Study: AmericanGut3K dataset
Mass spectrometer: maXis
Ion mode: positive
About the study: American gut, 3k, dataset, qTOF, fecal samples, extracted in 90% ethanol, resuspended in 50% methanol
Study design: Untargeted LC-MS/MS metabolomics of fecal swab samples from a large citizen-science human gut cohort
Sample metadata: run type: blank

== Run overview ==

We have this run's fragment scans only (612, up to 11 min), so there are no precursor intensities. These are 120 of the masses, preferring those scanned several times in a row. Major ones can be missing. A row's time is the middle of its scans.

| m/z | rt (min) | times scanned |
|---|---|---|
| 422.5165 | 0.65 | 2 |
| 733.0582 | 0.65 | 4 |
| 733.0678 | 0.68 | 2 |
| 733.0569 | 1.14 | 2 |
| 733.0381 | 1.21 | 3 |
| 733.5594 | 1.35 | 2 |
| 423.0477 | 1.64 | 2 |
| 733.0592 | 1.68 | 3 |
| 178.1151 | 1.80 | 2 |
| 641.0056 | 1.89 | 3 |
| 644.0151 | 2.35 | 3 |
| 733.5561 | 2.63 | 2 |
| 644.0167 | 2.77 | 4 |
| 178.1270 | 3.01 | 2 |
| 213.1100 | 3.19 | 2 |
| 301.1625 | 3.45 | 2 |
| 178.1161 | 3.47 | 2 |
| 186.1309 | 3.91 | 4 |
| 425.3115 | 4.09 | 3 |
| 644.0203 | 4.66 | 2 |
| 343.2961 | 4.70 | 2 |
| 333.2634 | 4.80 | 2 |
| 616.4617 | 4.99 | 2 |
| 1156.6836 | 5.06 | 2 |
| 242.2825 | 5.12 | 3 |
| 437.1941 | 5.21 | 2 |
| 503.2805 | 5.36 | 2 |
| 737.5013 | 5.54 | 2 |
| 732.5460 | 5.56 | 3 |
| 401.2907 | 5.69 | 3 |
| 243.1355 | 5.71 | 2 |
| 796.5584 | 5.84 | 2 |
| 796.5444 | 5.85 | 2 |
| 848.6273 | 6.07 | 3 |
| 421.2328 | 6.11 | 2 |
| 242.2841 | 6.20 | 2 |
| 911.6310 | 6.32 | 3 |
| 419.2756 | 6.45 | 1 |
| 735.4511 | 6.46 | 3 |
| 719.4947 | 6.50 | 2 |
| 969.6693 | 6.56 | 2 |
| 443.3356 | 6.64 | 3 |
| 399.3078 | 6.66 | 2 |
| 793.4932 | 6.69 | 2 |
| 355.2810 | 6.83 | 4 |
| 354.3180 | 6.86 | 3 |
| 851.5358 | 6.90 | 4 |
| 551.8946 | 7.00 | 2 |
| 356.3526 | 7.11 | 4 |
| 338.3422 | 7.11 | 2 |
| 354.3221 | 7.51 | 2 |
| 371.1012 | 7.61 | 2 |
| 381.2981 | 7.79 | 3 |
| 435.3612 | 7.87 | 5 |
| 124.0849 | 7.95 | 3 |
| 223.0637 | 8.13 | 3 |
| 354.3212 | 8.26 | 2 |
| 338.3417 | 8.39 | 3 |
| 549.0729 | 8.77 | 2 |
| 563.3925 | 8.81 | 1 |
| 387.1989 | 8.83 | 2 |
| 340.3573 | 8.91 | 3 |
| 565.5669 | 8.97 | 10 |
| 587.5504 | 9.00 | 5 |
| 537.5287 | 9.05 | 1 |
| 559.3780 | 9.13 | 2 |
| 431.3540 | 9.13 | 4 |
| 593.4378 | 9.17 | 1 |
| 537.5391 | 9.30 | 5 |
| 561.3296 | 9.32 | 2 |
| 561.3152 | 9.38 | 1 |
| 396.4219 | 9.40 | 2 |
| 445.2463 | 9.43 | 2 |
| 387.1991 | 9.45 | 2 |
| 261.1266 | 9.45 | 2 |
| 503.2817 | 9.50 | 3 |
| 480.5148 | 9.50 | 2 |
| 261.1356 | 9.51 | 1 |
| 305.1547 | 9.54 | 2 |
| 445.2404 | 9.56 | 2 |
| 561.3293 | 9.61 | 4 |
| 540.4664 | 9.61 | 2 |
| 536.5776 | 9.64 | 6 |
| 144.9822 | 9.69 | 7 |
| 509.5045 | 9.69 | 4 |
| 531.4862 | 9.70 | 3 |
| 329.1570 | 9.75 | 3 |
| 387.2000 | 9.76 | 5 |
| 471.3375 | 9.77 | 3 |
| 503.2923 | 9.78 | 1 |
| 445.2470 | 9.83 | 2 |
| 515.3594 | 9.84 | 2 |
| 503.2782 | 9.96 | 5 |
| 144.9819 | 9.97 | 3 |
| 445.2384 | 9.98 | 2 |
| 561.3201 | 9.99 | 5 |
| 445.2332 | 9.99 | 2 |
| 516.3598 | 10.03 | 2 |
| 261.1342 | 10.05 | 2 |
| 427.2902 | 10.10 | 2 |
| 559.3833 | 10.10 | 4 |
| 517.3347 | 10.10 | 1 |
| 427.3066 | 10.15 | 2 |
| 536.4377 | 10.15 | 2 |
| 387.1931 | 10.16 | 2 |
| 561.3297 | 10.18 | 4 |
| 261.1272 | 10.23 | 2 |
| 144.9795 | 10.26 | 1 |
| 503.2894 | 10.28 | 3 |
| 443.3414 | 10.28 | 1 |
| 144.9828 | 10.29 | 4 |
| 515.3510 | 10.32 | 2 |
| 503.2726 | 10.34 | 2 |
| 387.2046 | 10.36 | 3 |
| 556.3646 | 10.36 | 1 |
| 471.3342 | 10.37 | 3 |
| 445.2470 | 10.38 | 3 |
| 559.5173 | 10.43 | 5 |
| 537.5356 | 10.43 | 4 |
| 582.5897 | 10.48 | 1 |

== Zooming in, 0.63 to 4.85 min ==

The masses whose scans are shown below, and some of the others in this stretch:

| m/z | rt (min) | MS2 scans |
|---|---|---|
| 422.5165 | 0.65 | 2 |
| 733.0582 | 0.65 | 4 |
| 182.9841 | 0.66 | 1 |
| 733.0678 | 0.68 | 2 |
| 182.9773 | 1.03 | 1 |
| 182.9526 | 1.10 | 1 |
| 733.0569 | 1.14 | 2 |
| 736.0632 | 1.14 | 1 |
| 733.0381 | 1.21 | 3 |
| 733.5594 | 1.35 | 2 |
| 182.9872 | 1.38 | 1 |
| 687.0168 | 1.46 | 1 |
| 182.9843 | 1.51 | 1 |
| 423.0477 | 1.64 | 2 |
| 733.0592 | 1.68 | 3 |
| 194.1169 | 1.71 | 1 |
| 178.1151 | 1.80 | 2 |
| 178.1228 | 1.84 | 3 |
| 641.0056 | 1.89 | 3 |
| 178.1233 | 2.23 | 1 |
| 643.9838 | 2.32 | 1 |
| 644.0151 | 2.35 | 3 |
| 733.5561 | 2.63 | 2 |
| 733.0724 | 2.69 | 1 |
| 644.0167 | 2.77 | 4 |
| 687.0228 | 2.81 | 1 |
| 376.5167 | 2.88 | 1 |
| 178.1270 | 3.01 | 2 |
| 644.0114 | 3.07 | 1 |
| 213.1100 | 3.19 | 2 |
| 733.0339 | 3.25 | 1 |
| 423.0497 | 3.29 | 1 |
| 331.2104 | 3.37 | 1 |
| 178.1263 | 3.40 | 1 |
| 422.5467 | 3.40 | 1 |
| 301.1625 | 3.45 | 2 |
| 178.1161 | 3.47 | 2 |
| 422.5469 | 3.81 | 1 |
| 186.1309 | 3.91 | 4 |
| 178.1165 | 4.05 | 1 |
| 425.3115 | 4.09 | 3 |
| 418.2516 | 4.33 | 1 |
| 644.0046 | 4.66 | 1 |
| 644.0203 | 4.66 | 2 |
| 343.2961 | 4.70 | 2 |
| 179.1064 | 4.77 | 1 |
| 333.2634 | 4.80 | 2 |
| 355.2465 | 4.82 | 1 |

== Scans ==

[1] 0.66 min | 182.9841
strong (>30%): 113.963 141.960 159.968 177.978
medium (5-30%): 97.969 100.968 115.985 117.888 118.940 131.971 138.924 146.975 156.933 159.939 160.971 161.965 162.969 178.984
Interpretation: Likely inorganic or metal-containing ion.

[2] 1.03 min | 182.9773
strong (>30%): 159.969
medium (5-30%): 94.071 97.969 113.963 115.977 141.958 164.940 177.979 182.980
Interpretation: Likely inorganic or metal-containing ion.

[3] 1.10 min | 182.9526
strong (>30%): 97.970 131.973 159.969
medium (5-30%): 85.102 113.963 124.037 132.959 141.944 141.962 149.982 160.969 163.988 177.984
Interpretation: Likely inorganic or metal-containing ion.

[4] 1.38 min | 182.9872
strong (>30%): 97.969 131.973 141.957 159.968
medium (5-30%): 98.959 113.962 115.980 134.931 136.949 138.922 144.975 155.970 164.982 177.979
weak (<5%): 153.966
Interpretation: Likely inorganic or metal-containing ion.

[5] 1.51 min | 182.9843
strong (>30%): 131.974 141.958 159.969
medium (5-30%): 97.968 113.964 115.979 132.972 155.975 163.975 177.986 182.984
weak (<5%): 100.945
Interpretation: Likely inorganic or metal-containing ion.

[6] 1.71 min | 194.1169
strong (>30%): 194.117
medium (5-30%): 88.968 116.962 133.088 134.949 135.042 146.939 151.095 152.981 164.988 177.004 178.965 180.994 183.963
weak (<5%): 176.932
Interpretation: Best ion formula, uncertain: C11H16NO2+. A better scan would help confirm this.

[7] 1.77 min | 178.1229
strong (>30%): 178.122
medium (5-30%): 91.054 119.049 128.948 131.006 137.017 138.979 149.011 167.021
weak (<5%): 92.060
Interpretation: Best ion formula, uncertain: C11H16NO+.

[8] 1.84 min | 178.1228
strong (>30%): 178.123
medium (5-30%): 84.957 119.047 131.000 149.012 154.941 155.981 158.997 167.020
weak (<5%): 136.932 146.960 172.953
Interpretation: Ion formula C11H16NO+; adduct and structure open. A better scan would help confirm this.

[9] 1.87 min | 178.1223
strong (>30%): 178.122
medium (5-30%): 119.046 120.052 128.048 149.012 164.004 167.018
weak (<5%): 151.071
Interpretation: Best ion formula, uncertain: C11H16NO+.

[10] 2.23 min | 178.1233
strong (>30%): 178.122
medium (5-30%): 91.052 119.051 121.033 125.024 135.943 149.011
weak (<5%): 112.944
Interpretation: Ion formula C11H16NO+; adduct and structure open. A better scan would help confirm this.

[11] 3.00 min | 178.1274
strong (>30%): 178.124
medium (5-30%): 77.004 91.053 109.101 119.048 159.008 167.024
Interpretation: Formula: undetermined. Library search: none.

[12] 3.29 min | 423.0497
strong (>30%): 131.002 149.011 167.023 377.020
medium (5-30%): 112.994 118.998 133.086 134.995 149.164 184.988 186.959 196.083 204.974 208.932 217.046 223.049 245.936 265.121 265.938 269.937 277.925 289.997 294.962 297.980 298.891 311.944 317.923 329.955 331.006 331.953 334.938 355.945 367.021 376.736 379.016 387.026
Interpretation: Precursor loses 2 H2O to 387.026. Fragments with one fitting formula: 133.086 C6H13O3+. Formula: undetermined. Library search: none.

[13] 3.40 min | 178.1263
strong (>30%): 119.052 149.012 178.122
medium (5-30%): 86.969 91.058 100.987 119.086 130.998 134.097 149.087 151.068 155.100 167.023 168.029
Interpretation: Precursor loses C3H9N to 119.052. Formula: undetermined. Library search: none.

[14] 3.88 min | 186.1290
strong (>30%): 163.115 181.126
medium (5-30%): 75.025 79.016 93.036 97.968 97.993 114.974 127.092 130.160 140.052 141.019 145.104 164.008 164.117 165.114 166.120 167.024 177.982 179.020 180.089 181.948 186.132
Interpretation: Formula: undetermined. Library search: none.

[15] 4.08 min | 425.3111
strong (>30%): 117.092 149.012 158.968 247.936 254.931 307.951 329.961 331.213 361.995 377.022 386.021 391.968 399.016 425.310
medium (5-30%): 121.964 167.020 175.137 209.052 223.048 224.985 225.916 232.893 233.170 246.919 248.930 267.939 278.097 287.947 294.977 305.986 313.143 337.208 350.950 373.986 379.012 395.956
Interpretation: Best ion formula, uncertain: C21H45O8+. Some main peaks are unassigned, so the spectrum may be mixed.

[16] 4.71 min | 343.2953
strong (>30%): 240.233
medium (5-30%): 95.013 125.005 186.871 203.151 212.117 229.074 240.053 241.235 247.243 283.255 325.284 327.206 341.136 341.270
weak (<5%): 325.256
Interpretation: Ion formula C19H39N2O3+; adduct and structure open. Class: Carboxylic acids and derivatives. A better scan would help confirm this.
Peak assignments:
325.284 C19H37N2O2+ loss of H2O
240.233 C15H30NO+
95.013 C5H3O2+

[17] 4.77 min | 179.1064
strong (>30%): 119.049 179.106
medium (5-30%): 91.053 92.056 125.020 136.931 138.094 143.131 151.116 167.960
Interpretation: Likely formula C11H14O2 ([M+H]+, ion C11H15O2+).

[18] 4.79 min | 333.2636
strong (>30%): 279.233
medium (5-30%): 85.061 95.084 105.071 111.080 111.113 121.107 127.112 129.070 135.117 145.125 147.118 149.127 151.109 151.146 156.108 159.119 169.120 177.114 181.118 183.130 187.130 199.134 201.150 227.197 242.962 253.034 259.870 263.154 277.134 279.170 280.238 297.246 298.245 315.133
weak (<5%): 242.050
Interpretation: Best ion formula, uncertain: C18H37O5+. A better scan would help confirm this.

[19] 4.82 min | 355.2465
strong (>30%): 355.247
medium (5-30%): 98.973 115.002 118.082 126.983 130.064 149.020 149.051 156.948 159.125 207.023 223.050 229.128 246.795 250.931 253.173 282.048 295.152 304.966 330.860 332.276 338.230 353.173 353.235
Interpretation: Best ion formula, uncertain: C18H36NaO5+. This ion alone may not settle the call.

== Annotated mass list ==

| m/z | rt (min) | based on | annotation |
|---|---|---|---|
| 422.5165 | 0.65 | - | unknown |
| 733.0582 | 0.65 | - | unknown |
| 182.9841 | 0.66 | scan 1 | probably an inorganic or metal-containing ion |
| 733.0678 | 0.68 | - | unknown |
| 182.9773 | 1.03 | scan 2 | probably an inorganic or metal-containing ion |
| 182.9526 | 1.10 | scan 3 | probably an inorganic or metal-containing ion |
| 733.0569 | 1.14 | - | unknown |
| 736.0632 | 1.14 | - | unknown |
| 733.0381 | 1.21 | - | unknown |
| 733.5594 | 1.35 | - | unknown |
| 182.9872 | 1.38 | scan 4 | probably an inorganic or metal-containing ion |
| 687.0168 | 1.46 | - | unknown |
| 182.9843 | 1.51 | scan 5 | probably an inorganic or metal-containing ion |
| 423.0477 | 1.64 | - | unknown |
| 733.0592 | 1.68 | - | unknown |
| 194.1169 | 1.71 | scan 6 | tentatively C11H16NO2+ |
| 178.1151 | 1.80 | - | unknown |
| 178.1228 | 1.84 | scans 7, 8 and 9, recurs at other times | tentatively C11H16NO+ (perhaps background, or a peak's tail) |
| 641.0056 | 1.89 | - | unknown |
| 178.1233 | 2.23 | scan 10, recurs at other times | probably C11H16NO+ (perhaps background, or a peak's tail) |
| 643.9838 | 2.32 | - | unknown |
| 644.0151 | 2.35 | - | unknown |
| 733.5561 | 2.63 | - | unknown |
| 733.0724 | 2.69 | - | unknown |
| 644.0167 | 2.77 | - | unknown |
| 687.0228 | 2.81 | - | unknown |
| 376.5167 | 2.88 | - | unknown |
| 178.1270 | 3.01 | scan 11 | unknown |
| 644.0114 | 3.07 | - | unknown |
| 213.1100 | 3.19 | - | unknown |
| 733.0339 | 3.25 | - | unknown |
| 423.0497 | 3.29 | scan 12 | unknown |
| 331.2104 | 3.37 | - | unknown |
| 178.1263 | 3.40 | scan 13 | unknown |
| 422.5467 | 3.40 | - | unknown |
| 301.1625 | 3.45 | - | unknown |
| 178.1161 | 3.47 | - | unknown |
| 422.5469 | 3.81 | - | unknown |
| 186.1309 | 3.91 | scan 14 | unknown |
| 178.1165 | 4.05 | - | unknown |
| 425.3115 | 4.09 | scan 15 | tentatively C21H45O8+ (the spectrum may be mixed) |
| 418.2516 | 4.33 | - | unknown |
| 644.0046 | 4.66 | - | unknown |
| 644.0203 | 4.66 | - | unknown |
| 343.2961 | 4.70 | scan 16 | probably C19H39N2O3+ |
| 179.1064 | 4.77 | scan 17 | probably C11H14O2 [M+H]+ |
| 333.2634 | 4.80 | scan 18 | tentatively C18H37O5+ |
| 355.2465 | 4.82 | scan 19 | tentatively C18H36NaO5+ |